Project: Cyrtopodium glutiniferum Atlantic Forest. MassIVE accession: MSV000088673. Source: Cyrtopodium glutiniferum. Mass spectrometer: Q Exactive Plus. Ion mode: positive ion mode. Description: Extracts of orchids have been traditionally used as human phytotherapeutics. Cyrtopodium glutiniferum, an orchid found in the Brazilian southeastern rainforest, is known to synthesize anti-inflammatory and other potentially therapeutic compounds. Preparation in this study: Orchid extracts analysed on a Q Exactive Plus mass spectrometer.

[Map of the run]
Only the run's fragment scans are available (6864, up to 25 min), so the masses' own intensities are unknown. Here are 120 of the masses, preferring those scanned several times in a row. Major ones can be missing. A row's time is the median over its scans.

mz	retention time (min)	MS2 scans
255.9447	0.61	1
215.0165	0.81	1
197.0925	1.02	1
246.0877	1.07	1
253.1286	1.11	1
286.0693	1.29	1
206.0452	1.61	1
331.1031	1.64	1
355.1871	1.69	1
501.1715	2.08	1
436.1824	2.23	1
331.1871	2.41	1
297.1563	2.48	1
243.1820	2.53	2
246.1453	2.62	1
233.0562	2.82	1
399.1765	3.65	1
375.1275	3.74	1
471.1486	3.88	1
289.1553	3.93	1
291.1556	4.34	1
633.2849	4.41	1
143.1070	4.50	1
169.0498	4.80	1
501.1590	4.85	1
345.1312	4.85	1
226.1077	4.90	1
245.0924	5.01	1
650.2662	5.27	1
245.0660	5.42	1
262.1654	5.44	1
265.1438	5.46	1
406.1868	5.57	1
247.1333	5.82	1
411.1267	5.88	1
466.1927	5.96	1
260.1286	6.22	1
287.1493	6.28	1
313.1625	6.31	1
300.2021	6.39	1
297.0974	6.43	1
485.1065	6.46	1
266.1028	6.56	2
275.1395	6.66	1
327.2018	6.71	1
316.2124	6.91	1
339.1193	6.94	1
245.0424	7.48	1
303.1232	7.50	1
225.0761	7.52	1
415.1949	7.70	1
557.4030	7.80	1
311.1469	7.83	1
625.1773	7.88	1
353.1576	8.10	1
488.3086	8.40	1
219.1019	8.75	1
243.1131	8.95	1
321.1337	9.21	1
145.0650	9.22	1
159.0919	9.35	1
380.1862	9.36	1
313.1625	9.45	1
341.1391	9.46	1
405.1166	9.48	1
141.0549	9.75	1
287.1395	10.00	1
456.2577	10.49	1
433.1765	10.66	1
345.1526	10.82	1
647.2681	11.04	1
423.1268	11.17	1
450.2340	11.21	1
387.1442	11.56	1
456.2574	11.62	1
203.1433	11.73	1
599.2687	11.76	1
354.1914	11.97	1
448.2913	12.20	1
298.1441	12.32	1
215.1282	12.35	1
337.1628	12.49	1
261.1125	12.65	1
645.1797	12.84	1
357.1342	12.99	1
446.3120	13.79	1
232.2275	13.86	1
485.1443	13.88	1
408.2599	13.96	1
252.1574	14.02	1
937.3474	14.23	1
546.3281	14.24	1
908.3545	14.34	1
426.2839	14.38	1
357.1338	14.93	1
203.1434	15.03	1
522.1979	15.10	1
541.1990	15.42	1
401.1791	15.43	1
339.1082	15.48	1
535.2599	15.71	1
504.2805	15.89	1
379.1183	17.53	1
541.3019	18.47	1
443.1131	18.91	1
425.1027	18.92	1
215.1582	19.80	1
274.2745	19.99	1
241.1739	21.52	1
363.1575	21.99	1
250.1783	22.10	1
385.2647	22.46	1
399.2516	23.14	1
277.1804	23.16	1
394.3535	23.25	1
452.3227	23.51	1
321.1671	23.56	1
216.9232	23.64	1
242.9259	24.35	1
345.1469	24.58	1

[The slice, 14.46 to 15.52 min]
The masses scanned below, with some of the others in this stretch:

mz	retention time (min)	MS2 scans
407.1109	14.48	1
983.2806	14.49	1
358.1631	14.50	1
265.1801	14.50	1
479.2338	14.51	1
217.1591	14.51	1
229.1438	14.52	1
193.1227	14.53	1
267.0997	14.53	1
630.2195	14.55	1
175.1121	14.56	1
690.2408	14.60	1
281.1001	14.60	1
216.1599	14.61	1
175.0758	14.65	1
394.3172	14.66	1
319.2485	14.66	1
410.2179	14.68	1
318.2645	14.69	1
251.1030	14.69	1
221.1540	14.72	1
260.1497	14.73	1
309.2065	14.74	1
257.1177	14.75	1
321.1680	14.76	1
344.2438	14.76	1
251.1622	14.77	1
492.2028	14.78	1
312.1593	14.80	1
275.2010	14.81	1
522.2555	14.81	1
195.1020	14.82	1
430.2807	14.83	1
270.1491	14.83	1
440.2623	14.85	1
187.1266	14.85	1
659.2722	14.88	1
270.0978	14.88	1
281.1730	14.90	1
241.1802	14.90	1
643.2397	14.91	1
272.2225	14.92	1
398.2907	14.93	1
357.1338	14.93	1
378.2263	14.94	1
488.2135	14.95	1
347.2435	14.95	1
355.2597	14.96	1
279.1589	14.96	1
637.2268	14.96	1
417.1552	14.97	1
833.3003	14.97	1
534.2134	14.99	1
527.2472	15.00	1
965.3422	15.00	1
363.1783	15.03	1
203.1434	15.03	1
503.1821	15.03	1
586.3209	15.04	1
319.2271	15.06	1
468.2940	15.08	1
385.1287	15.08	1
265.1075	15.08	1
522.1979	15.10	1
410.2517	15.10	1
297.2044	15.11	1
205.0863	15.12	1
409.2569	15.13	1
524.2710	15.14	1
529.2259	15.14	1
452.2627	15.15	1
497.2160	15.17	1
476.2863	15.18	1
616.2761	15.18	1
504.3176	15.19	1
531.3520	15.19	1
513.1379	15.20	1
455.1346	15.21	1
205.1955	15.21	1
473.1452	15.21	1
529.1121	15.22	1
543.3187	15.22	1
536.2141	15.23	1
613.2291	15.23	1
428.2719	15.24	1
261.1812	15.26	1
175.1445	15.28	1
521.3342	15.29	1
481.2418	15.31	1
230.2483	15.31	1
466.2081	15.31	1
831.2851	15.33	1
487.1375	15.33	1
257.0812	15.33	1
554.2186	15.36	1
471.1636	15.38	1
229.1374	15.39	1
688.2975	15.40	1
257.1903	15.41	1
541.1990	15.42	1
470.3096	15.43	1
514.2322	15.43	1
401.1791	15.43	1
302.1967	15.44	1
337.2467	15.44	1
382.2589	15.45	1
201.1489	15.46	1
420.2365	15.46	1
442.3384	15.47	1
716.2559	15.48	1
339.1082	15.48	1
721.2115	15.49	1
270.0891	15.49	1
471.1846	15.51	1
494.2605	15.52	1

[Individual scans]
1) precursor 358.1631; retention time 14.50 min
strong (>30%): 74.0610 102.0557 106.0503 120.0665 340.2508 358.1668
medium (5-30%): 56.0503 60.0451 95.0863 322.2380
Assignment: By mass alone: 120.0665 C4H10NO3+, 106.0503 C3H8NO3+, 102.0557 C4H8NO2+, 95.0863 C7H11+, 60.0451 C2H6NO+. No confident formula. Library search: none.

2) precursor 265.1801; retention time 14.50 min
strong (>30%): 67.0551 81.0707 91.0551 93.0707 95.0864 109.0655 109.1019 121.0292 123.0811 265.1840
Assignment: Candidate ion formulas, none certain: C16H25O3+, score 0.77. Under C16H25O3+: fragments: 123.0811 C8H11O+, 121.0292 C7H5O2+, 109.1019 C8H13+, 109.0655 C7H9O+, 95.0864 C7H11+, 93.0707 C7H9+, 91.0551 C7H7+, 81.0707 C6H9+, 67.0551 C5H7+. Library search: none.

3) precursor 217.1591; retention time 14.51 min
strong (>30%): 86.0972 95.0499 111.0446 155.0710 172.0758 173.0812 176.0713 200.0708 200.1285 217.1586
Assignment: By mass alone: 95.0499 C6H7O+. No confident formula. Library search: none.

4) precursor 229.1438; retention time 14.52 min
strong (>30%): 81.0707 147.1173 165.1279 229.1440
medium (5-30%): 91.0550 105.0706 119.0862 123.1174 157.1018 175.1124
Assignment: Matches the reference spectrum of FA 12:2;O2: C12H20O4, ion [M+H]+. Class: fatty acid.
Fragment ions: m/z 81.0707 C6H9+; m/z 91.0550 C7H7+; m/z 105.0706 C8H9+; m/z 119.0862 C9H11+; m/z 123.1174 C9H15+; m/z 147.1173 C11H15+; m/z 157.1018 C12H13+; m/z 165.1279 C11H17O+ (CH2O2 + H2O lost); m/z 175.1124 C12H15O+ (3 H2O lost); m/z 229.1440 precursor

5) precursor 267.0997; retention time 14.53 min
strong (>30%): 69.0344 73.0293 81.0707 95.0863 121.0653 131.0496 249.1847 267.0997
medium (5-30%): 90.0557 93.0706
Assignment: Appears at about the same time as scan 4, and together they fit one molecule, C12H20O4, as [M+H]+ there and [M+K]+ here. A weak lead: FA 12:2;O2, C12H20O4, [M+K]+. This ion alone may not settle the call. (p = 0.68).
Fragment ions: m/z 69.0344 C4H5O+; m/z 73.0293 C3H5O2+; m/z 81.0707 C6H9+; m/z 93.0706 C7H9+; m/z 95.0863 C7H11+; m/z 121.0653 C8H9O+; m/z 131.0496 C9H7O+; m/z 267.0997 precursor

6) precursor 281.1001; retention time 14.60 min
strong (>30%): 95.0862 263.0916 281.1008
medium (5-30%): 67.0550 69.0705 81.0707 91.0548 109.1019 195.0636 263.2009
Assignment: Neutral losses: H2O to 263.0916. By mass alone: 109.1019 C8H13+, 95.0862 C7H11+, 91.0548 C7H7+, 81.0707 C6H9+, 69.0705 C5H9+, 67.0550 C5H7+. No confident formula. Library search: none.

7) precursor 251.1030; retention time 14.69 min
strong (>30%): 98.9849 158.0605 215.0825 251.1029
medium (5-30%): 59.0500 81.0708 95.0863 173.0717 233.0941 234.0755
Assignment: Ion formula C12H15N2O4+; adduct and structure open. (p = 0.98).
Fragment ions: m/z 59.0500 C3H7O+; m/z 81.0708 C6H9+; m/z 95.0863 C7H11+; m/z 158.0605 C10H8NO+ (C2H7NO3 lost); m/z 173.0717 C10H9N2O+ (C2H6O3 lost); m/z 215.0825 C12H11N2O2+ (2 H2O lost); m/z 233.0941 C12H13N2O3+ (H2O lost); m/z 251.1029 precursor

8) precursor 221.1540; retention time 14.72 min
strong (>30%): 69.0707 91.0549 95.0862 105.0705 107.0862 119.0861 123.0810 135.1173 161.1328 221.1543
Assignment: Ion formula C14H21O2+; adduct and structure open. (p = 0.99).
Fragment ions: m/z 69.0707 C5H9+; m/z 91.0549 C7H7+; m/z 95.0862 C7H11+; m/z 105.0705 C8H9+; m/z 107.0862 C8H11+; m/z 119.0861 C9H11+; m/z 123.0810 C8H11O+ (C6H10O lost); m/z 135.1173 C10H15+ (C4H6O2 lost); m/z 161.1328 C12H17+ (C2H4O2 lost); m/z 221.1543 precursor

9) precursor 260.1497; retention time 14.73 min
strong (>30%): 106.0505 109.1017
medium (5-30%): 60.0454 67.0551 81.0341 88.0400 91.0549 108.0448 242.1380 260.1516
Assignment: Likely formula C12H21NO5 ([M+H]+, ion C12H22NO5+). (p = 0.97).
Fragment ions: m/z 60.0454 C2H6NO+; m/z 67.0551 C5H7+; m/z 81.0341 C5H5O+; m/z 88.0400 C3H6NO2+; m/z 91.0549 C7H7+; m/z 106.0505 C3H8NO3+; m/z 108.0448 C6H6NO+; m/z 109.1017 C8H13+; m/z 260.1516 precursor

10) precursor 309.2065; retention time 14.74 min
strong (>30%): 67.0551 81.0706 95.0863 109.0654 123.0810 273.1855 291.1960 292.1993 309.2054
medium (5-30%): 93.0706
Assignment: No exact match. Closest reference: FA 18:2;O3 ([M+H-2H2O]+ 293.2111), shifted by +15.9949 (+O). That gives C18H29O4+. The link is tentative.
Fragment ions: m/z 67.0551 C5H7+; m/z 81.0706 C6H9+; m/z 93.0706 C7H9+; m/z 95.0863 C7H11+; m/z 109.0654 C7H9O+; m/z 123.0810 C8H11O+; m/z 273.1855 C18H25O2+ (2 H2O lost); m/z 291.1960 C18H27O3+ (H2O lost); m/z 309.2054 precursor

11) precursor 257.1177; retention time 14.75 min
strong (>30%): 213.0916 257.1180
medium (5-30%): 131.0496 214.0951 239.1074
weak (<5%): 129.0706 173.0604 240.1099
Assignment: Ion formula C16H17O3+; adduct and structure open. (p = 1.00).
Fragment ions: m/z 131.0496 C9H7O+; m/z 213.0916 C14H13O2+ (C2H4O lost); m/z 239.1074 C16H15O2+ (H2O lost); m/z 257.1180 precursor

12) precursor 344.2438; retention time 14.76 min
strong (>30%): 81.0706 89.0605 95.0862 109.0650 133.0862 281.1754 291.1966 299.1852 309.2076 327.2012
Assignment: Likely formula C18H30O5 ([M+NH4]+, ion C18H34NO5+). (p = 0.95).
Fragment ions: m/z 81.0706 C6H9+; m/z 95.0862 C7H11+; m/z 109.0650 C7H9O+; m/z 281.1754 C16H25O4+; m/z 291.1966 C18H27O3+ (2 H2O + NH3 lost); m/z 309.2076 C18H29O4+ (H2O + NH3 lost)

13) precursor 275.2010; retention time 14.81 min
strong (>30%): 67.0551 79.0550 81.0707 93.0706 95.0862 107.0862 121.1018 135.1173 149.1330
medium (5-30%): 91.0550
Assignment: Ion formula C18H27O2+; adduct and structure open. (p = 1.00). Likely class: Fatty Acyls.
Fragment ions: m/z 67.0551 C5H7+; m/z 79.0550 C6H7+; m/z 81.0707 C6H9+; m/z 91.0550 C7H7+; m/z 93.0706 C7H9+; m/z 95.0862 C7H11+; m/z 107.0862 C8H11+; m/z 121.1018 C9H13+; m/z 135.1173 C10H15+; m/z 149.1330 C11H17+

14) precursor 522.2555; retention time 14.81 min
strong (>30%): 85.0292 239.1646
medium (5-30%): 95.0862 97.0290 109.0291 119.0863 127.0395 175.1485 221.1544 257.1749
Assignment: Likely formula C23H36O12 ([M+NH4]+, ion C23H40NO12+). (p = 0.99).
Fragment ions: m/z 85.0292 C4H5O2+; m/z 95.0862 C7H11+; m/z 97.0290 C5H5O2+; m/z 109.0291 C6H5O2+; m/z 119.0863 C9H11+; m/z 127.0395 C6H7O3+; m/z 175.1485 C13H19+; m/z 221.1544 C14H21O2+; m/z 239.1646 C14H23O3+

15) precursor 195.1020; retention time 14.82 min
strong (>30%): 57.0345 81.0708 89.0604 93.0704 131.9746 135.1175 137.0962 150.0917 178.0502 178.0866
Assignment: Ion formula C11H15O3+; adduct and structure open. (p = 0.99).
Candidates for C11H14O3 [M+H]+, with the chance of each: CCC12C(=O)OCC1(C)C1C=CC2O1, p=7%; CCC12COC(=O)C1(C)C1C=CC2O1, p=6%; none of these, p=87%
Fragment ions: m/z 57.0345 C3H5O+; m/z 81.0708 C6H9+; m/z 93.0704 C7H9+; m/z 137.0962 C9H13O+ (C2H2O2 lost)

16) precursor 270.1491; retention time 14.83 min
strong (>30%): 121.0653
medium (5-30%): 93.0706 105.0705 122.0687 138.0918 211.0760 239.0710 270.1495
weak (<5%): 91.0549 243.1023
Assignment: FA 9:4 amide of tyramine, C17H19NO2, [M+H]+ (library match). Compound class: N-acyl amide.
Fragment ions: m/z 91.0549 C7H7+; m/z 93.0706 C7H9+; m/z 105.0705 C8H9+; m/z 121.0653 C8H9O+; m/z 138.0918 C8H12NO+; m/z 270.1495 precursor

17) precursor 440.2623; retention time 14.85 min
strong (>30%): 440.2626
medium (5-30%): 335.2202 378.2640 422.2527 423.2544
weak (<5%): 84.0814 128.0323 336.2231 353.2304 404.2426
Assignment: Likely formula C21H39NO7 ([M+Na]+, ion C21H39NNaO7+). (p = 0.97).
Fragment ions: m/z 84.0814 C5H10N+; m/z 128.0323 C3H7NNaO3+; m/z 335.2202 C18H32NaO4+; m/z 378.2640 C20H37NNaO4+ (CH2O3 lost); m/z 422.2527 C21H37NNaO6+ (H2O lost); m/z 440.2626 precursor

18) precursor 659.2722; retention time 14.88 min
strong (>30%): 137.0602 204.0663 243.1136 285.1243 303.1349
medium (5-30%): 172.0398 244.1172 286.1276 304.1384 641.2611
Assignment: Likely formula C35H38N4O9 ([M+H]+, ion C35H39N4O9+). (p = 0.93). Likely class: Tetrapyrroles and derivatives.
Candidates for C35H38N4O9 [M+H]+, with the chance of each: COC(=O)C1C(=O)c2c([nH]c(Cc3[nH]c(C=O)c(C)c3CCO)c2C)C1c1[nH]c(C=C2NC(=O)C(C3CO3)=C2C)c(C)c1CCC(=O)O (in silico), p=10%; none of these, p=90%
Fragment ions: m/z 137.0602 C8H9O2+; m/z 172.0398 C10H6NO2+; m/z 204.0663 C11H10NO3+; m/z 243.1136 C14H15N2O2+; m/z 285.1243 C16H17N2O3+; m/z 303.1349 C16H19N2O4+

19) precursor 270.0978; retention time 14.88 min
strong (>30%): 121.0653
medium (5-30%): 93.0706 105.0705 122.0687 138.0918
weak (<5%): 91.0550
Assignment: Best ion formula, uncertain: C12H16NO6+. (p = 0.52).
Fragment ions: m/z 91.0550 C7H7+; m/z 93.0706 C7H9+; m/z 105.0705 C8H9+; m/z 121.0653 C8H9O+; m/z 138.0918 C8H12NO+

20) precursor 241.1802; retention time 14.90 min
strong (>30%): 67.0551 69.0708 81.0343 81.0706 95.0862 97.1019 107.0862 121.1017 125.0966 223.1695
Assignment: Ion formula C14H25O3+; adduct and structure open. (p = 0.99).
Fragment ions: m/z 67.0551 C5H7+; m/z 69.0708 C5H9+; m/z 81.0343 C5H5O+; m/z 81.0706 C6H9+; m/z 95.0862 C7H11+; m/z 97.1019 C7H13+; m/z 107.0862 C8H11+; m/z 121.1017 C9H13+; m/z 125.0966 C8H13O+; m/z 223.1695 C14H23O2+ (H2O lost)

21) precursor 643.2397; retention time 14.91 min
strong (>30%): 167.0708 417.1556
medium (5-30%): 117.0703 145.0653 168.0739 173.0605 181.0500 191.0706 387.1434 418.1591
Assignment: Likely formula C33H38O13 ([M+H]+, ion C33H39O13+). (p = 0.90). Likely class: Furanoid lignans.
Fragment ions: m/z 117.0703 C9H9+; m/z 145.0653 C10H9O+; m/z 167.0708 C9H11O3+; m/z 173.0605 C11H9O2+; m/z 181.0500 C9H9O4+; m/z 191.0706 C11H11O3+; m/z 417.1556 C22H25O8+

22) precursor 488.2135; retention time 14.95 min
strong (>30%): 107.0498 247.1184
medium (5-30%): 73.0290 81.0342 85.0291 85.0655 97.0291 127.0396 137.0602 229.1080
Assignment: Likely formula C22H30O11 ([M+NH4]+, ion C22H34NO11+). (p = 0.72).
Fragment ions: m/z 73.0290 C3H5O2+; m/z 81.0342 C5H5O+; m/z 85.0291 C4H5O2+; m/z 85.0655 C5H9O+; m/z 97.0291 C5H5O2+; m/z 107.0498 C7H7O+; m/z 127.0396 C6H7O3+; m/z 137.0602 C8H9O2+; m/z 229.1080 C11H17O5+; m/z 247.1184 C11H19O6+

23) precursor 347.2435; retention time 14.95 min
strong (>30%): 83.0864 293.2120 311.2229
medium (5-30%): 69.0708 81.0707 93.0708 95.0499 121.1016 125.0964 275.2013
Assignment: Likely formula C18H34O6 ([M+H]+, ion C18H35O6+). (p = 0.98).
Fragment ions: m/z 69.0708 C5H9+; m/z 81.0707 C6H9+; m/z 83.0864 C6H11+; m/z 93.0708 C7H9+; m/z 95.0499 C6H7O+; m/z 121.1016 C9H13+; m/z 125.0964 C8H13O+; m/z 275.2013 C18H27O2+; m/z 293.2120 C18H29O3+ (3 H2O lost); m/z 311.2229 C18H31O4+ (2 H2O lost)

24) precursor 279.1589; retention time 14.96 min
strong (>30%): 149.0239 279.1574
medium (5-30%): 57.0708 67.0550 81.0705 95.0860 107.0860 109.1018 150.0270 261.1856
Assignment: C16H22O4, [M+H]+: Dibutyl phthalate or an isomer (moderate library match). CCCCOC(=O)c1ccccc1C(=O)OCCCC Could also be Diisobutyl phthalate (CC(C)COC(=O)c1ccccc1C(=O)OCC(C)C). Compound class: Benzenoids > Benzene and substituted derivatives.
Fragment ions: m/z 57.0708 C4H9+; m/z 67.0550 C5H7+; m/z 81.0705 C6H9+; m/z 95.0860 C7H11+; m/z 109.1018 C8H13+; m/z 149.0239 C8H5O3+; m/z 279.1574 precursor

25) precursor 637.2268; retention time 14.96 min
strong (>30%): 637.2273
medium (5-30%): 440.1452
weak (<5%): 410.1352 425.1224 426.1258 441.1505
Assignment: Likely formula C32H38O12 ([M+Na]+, ion C32H38NaO12+). (p = 0.98). Likely class: Furanoid lignans.
Candidates for C32H38O12 [M+Na]+, with the chance of each: buddlenol C, COc1cc(C(O)C(CO)Oc2c(OC)cc(C3OCC4C(c5cc(OC)c(O)c(OC)c5)OCC34)cc2OC)ccc1O, p=43%; COc1cc(C(O)C(OC)Oc2c(OC)cc(C3OCC4C(c5cc(OC)c(O)c(OC)c5)OCC34)cc2OC)ccc1O, p=11%; COc1cc(C2OCC3C(c4cc(OC)c(OC(CO)C(O)c5cccc(O)c5OC)c(OC)c4)OCC23)cc(OC)c1O, p=7%; COc1ccc(C(O)C(CO)Oc2c(OC)cc(C3OCC4C(c5cc(OC)c(O)c(OC)c5)OCC34)cc2OC)cc1O, p=7%; COc1cc(C(O)C(CO)Oc2c(OC)cc(C3OC(c4cc(OC)c(O)c(OC)c4)C4COCC34)cc2OC)ccc1O, p=3%; none of these, p=29%
Fragment ions: m/z 425.1224 C21H22NaO8+; m/z 440.1452 C22H25NaO8+•; m/z 637.2273 precursor

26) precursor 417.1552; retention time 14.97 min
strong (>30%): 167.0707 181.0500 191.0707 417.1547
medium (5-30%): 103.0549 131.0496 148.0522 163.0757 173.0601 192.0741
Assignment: Ion formula C22H25O8+; adduct and structure open. (p = 1.00). Likely class: Furanoid lignans.
Fragment ions: m/z 103.0549 C8H7+; m/z 131.0496 C9H7O+; m/z 163.0757 C10H11O2+; m/z 167.0707 C9H11O3+; m/z 173.0601 C11H9O2+; m/z 181.0500 C9H9O4+; m/z 191.0707 C11H11O3+; m/z 417.1547 precursor

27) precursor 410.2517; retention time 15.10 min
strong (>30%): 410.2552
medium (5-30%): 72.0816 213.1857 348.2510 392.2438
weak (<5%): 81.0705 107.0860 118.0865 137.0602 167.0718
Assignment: Best ion formula, uncertain: C20H37NNaO6+. A better scan would help confirm this. (p = 0.71).
Candidates for C20H37NO6 [M+Na]+, with the chance of each: CC1NC(CC(CC=O)C(O)CCCCCCC(O)CC(=O)O)CCC1O, p=12%; none of these, p=88%
Fragment ions: m/z 72.0816 C4H10N+; m/z 81.0705 C6H9+; m/z 107.0860 C8H11+; m/z 118.0865 C5H12NO2+; m/z 137.0602 C8H9O2+; m/z 167.0718 C9H11O3+; m/z 213.1857 C13H25O2+; m/z 392.2438 C20H35NNaO5+ (H2O lost); m/z 410.2552 precursor

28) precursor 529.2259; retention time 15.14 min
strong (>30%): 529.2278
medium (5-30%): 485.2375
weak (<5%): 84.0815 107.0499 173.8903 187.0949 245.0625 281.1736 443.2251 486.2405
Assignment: Likely formula C23H38O12 ([M+Na]+, ion C23H38NaO12+). This ion alone may not settle the call. (p = 0.91).
Fragment ions: m/z 107.0499 C7H7O+; m/z 187.0949 C7H16NaO4+; m/z 281.1736 C14H26NaO4+; m/z 485.2375 C22H38NaO10+ (CO2 lost); m/z 529.2278 precursor

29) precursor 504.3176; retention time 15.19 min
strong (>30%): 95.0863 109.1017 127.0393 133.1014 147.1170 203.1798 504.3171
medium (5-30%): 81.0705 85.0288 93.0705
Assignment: Likely formula C25H42O9 ([M+NH4]+, ion C25H46NO9+). (p = 0.98).
Fragment ions: m/z 81.0705 C6H9+; m/z 85.0288 C4H5O2+; m/z 93.0705 C7H9+; m/z 95.0863 C7H11+; m/z 109.1017 C8H13+; m/z 127.0393 C6H7O3+; m/z 133.1014 C10H13+; m/z 147.1170 C11H15+; m/z 203.1798 C15H23+; m/z 504.3171 precursor

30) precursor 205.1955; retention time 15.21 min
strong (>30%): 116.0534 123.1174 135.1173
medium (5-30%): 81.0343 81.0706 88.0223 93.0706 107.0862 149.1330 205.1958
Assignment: Ion formula C15H25+; adduct and structure open. (p = 1.00).
Fragment ions: m/z 81.0706 C6H9+; m/z 93.0706 C7H9+; m/z 107.0862 C8H11+ (C7H14 lost); m/z 123.1174 C9H15+ (C6H10 lost); m/z 135.1173 C10H15+ (C5H10 lost); m/z 149.1330 C11H17+ (C4H8 lost); m/z 205.1958 precursor

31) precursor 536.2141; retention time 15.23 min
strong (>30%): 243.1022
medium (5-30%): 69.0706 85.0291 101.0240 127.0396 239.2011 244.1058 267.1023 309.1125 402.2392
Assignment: Likely formula C26H30O11 ([M+NH4]+, ion C26H34NO11+). (p = 0.94).
Fragment ions: m/z 69.0706 C5H9+; m/z 85.0291 C4H5O2+; m/z 101.0240 C4H5O3+; m/z 127.0396 C6H7O3+; m/z 239.2011 C15H27O2+; m/z 243.1022 C15H15O3+; m/z 267.1023 C17H15O3+

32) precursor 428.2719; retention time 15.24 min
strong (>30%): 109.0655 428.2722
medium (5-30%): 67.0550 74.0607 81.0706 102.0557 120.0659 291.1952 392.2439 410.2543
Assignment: By mass alone: 120.0659 C4H10NO3+, 109.0655 C7H9O+, 102.0557 C4H8NO2+, 81.0706 C6H9+, 74.0607 C3H8NO+, 67.0550 C5H7+. No confident formula. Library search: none.

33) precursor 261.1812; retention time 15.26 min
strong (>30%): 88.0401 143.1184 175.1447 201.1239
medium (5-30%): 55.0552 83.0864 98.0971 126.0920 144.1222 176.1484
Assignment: Likely formula C12H24N2O4 ([M+H]+, ion C12H25N2O4+). (p = 0.93). Likely class: Carboxylic acids and derivatives.
Fragment ions: m/z 55.0552 C4H7+; m/z 83.0864 C6H11+; m/z 88.0401 C3H6NO2+; m/z 98.0971 C6H12N+; m/z 126.0920 C7H12NO+; m/z 143.1184 C7H15N2O+; m/z 175.1447 C8H19N2O2+ (C4H6O2 lost); m/z 201.1239 C9H17N2O3+ (C3H8O lost)

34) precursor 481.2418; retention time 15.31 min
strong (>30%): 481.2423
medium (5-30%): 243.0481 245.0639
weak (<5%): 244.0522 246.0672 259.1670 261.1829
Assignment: Likely formula C23H38O9 ([M+Na]+, ion C23H38NaO9+). (p = 0.92).
Fragment ions: m/z 243.0481 C8H12NaO7+; m/z 245.0639 C8H14NaO7+; m/z 261.1829 C15H26NaO2+; m/z 481.2423 precursor

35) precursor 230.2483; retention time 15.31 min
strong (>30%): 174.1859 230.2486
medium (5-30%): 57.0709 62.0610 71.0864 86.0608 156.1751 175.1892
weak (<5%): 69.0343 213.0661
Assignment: Likely formula C14H31NO ([M+H]+, ion C14H32NO+). (p = 0.95).
Fragment ions: m/z 57.0709 C4H9+; m/z 62.0610 C2H8NO+; m/z 71.0864 C5H11+; m/z 156.1751 C10H22N+ (C4H10O lost); m/z 174.1859 C10H24NO+ (C4H8 lost); m/z 230.2486 precursor

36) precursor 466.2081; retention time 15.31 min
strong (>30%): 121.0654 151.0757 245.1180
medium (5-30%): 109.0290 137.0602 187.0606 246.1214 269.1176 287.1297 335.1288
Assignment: Likely formula C23H28O9 ([M+NH4]+, ion C23H32NO9+). (p = 1.00). Likely class: Stilbenes.
Candidates for C23H28O9 [M+NH4]+, with the chance of each: COc1cc(CCc2cccc(O)c2)cc(OC2OC(COC(C)=O)C(O)C(O)C2O)c1 (in silico), p=13%; none of these, p=87%
Fragment ions: m/z 109.0290 C6H5O2+; m/z 121.0654 C8H9O+; m/z 137.0602 C8H9O2+; m/z 151.0757 C9H11O2+; m/z 187.0606 C8H11O5+; m/z 245.1180 C15H17O3+; m/z 269.1176 C17H17O3+; m/z 287.1297 C17H19O4+; m/z 335.1288 C21H19O4+

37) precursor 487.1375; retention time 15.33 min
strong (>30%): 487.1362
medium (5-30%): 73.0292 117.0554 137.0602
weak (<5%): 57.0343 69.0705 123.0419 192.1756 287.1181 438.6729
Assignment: Elutes with scan 36, and the two masses fit one molecule, C23H28O9, as [M+NH4]+ there and [M+K]+ here. That would make the ion C23H28KO9+.
Fragment ions: m/z 57.0343 C3H5O+; m/z 69.0705 C5H9+; m/z 73.0292 C3H5O2+; m/z 117.0554 C5H9O3+; m/z 137.0602 C8H9O2+; m/z 487.1362 precursor

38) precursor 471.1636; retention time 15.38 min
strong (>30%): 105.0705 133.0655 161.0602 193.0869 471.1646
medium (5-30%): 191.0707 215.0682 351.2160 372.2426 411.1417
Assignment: Appears at about the same time as scan 36, and together they fit one molecule, C23H28O9, as [M+NH4]+ there and [M+Na]+ here. The ion is then C23H28NaO9+.
Candidates for C23H28O9 [M+Na]+, with the chance of each: COc1cc(C(O)C(CO)Oc2c(OC)cc(C=CCOC(C)=O)cc2OC)ccc1O (in silico), p=10%; none of these, p=90%
Fragment ions: m/z 105.0705 C8H9+; m/z 133.0655 C9H9O+; m/z 161.0602 C10H9O2+; m/z 191.0707 C11H11O3+; m/z 193.0869 C11H13O3+; m/z 215.0682 C11H12NaO3+; m/z 471.1646 precursor

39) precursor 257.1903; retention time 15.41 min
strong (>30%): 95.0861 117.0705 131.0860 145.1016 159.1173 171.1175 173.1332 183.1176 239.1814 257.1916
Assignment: Ion formula C18H25O+; adduct and structure open. (p = 1.00).
Fragment ions: m/z 95.0861 C7H11+; m/z 117.0705 C9H9+; m/z 131.0860 C10H11+; m/z 145.1016 C11H13+; m/z 159.1173 C12H15+ (C6H10O lost); m/z 171.1175 C13H15+ (C5H10O lost); m/z 173.1332 C13H17+ (C5H8O lost); m/z 183.1176 C14H15+ (C4H10O lost); m/z 239.1814 C18H23+ (H2O lost); m/z 257.1916 precursor

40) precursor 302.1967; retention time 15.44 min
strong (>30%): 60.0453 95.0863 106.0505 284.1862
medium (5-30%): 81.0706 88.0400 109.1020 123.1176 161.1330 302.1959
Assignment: Likely formula C15H27NO5 ([M+H]+, ion C15H28NO5+). (p = 0.96).
Fragment ions: m/z 60.0453 C2H6NO+; m/z 81.0706 C6H9+; m/z 88.0400 C3H6NO2+; m/z 95.0863 C7H11+; m/z 106.0505 C3H8NO3+; m/z 109.1020 C8H13+; m/z 123.1176 C9H15+; m/z 161.1330 C12H17+; m/z 284.1862 C15H26NO4+ (H2O lost); m/z 302.1959 precursor

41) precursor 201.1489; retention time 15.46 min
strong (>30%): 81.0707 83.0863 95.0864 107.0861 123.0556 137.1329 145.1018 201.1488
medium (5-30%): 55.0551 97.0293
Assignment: Likely formula C11H20O3 ([M+H]+, ion C11H21O3+). (p = 0.97).
Fragment ions: m/z 55.0551 C4H7+; m/z 81.0707 C6H9+; m/z 83.0863 C6H11+; m/z 95.0864 C7H11+; m/z 97.0293 C5H5O2+; m/z 107.0861 C8H11+; m/z 137.1329 C10H17+ (CH2O2 + H2O lost); m/z 201.1488 precursor

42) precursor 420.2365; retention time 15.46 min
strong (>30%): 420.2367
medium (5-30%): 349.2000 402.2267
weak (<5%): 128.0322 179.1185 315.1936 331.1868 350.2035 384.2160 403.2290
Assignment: Likely formula C21H35NO6 ([M+Na]+, ion C21H35NNaO6+). (p = 0.96).
Fragment ions: m/z 128.0322 C3H7NNaO3+; m/z 349.2000 C18H30NaO5+ (C3H5NO lost); m/z 402.2267 C21H33NNaO5+ (H2O lost); m/z 420.2367 precursor

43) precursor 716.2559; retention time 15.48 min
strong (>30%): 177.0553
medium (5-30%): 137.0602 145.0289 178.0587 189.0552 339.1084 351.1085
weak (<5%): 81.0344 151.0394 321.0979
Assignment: Likely formula C35H38O15 ([M+NH4]+, ion C35H42NO15+). (p = 0.97). Likely class: Organooxygen compounds.
Fragment ions: m/z 137.0602 C8H9O2+; m/z 145.0289 C9H5O2+; m/z 177.0553 C10H9O3+; m/z 189.0552 C11H9O3+; m/z 321.0979 C16H17O7+; m/z 339.1084 C16H19O8+; m/z 351.1085 C17H19O8+

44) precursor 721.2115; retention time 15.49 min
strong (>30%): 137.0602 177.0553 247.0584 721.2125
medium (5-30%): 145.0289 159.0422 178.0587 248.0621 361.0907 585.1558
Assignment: Comes out with scan 43, and the two masses fit one molecule, C35H38O15, as [M+NH4]+ there and [M+Na]+ here. That would make the ion C35H38NaO15+.
Fragment ions: m/z 137.0602 C8H9O2+; m/z 145.0289 C9H5O2+; m/z 159.0422 C8H8NaO2+; m/z 177.0553 C10H9O3+; m/z 247.0584 C11H12NaO5+; m/z 361.0907 C16H18NaO8+; m/z 721.2125 precursor

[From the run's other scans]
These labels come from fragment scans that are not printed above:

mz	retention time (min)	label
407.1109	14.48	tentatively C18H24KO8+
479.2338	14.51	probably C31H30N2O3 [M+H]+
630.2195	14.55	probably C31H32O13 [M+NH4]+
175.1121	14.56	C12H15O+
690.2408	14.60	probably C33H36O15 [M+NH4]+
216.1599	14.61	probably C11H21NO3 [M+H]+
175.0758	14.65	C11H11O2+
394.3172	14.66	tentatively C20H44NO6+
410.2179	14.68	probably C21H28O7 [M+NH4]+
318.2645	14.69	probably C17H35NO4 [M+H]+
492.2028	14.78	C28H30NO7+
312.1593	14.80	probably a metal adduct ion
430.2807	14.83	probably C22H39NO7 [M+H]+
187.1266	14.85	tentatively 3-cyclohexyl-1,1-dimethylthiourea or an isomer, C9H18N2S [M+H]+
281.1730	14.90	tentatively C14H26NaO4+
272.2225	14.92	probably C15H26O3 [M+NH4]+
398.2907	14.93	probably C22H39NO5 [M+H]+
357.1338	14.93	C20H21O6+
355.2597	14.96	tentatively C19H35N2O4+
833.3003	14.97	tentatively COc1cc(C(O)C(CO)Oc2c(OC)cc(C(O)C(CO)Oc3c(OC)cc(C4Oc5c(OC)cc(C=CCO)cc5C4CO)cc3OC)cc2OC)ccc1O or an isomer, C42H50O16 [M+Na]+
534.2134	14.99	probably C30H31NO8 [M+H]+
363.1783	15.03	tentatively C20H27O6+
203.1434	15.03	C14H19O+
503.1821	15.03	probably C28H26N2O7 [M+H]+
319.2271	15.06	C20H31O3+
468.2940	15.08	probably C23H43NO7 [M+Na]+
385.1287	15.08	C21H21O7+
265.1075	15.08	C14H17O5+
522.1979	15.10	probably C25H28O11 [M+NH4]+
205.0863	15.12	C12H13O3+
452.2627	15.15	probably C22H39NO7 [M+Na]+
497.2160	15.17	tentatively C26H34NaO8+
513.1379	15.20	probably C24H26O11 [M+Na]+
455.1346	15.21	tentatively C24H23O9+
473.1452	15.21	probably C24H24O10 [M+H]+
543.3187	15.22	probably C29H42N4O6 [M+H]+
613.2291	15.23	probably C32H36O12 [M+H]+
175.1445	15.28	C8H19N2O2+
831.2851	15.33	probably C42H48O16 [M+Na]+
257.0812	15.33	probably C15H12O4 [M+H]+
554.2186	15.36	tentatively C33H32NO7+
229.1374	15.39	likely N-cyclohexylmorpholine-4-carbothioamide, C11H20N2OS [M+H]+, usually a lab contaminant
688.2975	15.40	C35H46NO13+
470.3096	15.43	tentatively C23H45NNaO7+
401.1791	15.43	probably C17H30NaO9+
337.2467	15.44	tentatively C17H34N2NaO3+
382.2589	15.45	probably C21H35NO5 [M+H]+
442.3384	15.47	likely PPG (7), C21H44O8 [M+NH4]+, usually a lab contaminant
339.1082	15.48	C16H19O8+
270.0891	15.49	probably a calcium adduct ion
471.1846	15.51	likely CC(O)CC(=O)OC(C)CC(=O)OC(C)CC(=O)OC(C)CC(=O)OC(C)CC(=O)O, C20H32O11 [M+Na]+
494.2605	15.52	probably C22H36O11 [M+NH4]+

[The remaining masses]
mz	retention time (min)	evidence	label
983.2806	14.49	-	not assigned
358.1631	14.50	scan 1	not assigned
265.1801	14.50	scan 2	not assigned
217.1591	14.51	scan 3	not assigned
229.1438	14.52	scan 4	putatively FA 12:2;O2, C12H20O4 [M+H]+
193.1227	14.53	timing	probably [M+H-2H2O]+ of the molecule that gives 229.1438 (putatively FA 12:2;O2)
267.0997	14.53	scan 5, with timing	probably [M+K]+ of the molecule that gives 229.1438 (putatively FA 12:2;O2)
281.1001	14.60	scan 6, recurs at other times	not assigned (perhaps background, or a peak's tail)
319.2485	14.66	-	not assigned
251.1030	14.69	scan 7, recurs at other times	C12H15N2O4+ (perhaps background, or a peak's tail)
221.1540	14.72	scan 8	C14H21O2+
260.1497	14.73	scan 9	probably C12H21NO5 [M+H]+
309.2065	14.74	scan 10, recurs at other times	C18H29O4+ (perhaps background, or a peak's tail)
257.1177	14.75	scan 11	C16H17O3+
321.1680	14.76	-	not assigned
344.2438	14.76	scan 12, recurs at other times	probably C18H30O5 [M+NH4]+ (perhaps background, or a peak's tail)
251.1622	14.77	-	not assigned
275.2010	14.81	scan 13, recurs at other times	C18H27O2+ (perhaps background, or a peak's tail)
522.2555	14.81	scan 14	probably C23H36O12 [M+NH4]+
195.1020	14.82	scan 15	C11H15O3+
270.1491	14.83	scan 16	putatively FA 9:4 amide of tyramine, C17H19NO2 [M+H]+
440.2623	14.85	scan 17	probably C21H39NO7 [M+Na]+
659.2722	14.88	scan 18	probably C35H38N4O9 [M+H]+
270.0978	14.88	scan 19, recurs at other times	tentatively C12H16NO6+ (perhaps background, or a peak's tail)
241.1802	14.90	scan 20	C14H25O3+
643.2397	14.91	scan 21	probably C33H38O13 [M+H]+
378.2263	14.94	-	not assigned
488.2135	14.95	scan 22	probably C22H30O11 [M+NH4]+
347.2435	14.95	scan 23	probably C18H34O6 [M+H]+
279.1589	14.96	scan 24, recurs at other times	tentatively Dibutyl phthalate or an isomer, C16H22O4 [M+H]+, usually a lab contaminant (perhaps background, or a peak's tail)
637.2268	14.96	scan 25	probably C32H38O12 [M+Na]+
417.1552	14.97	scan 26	C22H25O8+
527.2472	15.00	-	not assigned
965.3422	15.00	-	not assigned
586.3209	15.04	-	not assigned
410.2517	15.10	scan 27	tentatively C20H37NNaO6+
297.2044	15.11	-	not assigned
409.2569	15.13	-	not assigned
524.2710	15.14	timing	probably [M+NH4]+ of the molecule that gives 529.2259 (C23H38O12)
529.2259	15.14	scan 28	probably C23H38O12 [M+Na]+
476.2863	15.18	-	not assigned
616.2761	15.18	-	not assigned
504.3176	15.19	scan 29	probably C25H42O9 [M+NH4]+
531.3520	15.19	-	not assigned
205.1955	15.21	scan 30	C15H25+
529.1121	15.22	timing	probably [M+K]+ of the molecule that gives 513.1379 (C24H26O11)
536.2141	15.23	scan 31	probably C26H30O11 [M+NH4]+
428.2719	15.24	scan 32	not assigned
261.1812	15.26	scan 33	probably C12H24N2O4 [M+H]+
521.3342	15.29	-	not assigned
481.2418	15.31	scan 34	probably C23H38O9 [M+Na]+
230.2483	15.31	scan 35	probably C14H31NO [M+H]+
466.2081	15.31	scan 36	probably C23H28O9 [M+NH4]+
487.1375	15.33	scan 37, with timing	probably [M+K]+ of the molecule that gives 466.2081 (C23H28O9)
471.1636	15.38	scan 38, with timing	probably [M+Na]+ of the molecule that gives 466.2081 (C23H28O9)
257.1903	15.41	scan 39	C18H25O+
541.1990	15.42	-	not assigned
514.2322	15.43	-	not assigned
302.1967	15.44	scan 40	probably C15H27NO5 [M+H]+
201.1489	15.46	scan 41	probably C11H20O3 [M+H]+
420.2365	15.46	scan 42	probably C21H35NO6 [M+Na]+
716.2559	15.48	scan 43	probably C35H38O15 [M+NH4]+
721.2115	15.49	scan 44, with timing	probably [M+Na]+ of the molecule that gives 716.2559 (C35H38O15)

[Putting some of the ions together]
- At 14.52 min, 3 masses probably come from one molecule, putatively FA 12:2;O2 (C12H20O4): 229.1438 [M+H]+, 267.0997 [M+K]+ and 193.1227 [M+H-2H2O]+.
- At 15.14 min, 2 masses probably come from one molecule, C23H38O12: 529.2259 [M+Na]+ and 524.2710 [M+NH4]+.
- At 15.20 min, 2 masses probably come from one molecule, C24H26O11: 513.1379 [M+Na]+ and 529.1121 [M+K]+.
- At 15.31 min, 3 masses probably come from one molecule, C23H28O9: 466.2081 [M+NH4]+, 471.1636 [M+Na]+ and 487.1375 [M+K]+.
- At 15.48 min, 2 masses probably come from one molecule, C35H38O15: 716.2559 [M+NH4]+ and 721.2115 [M+Na]+.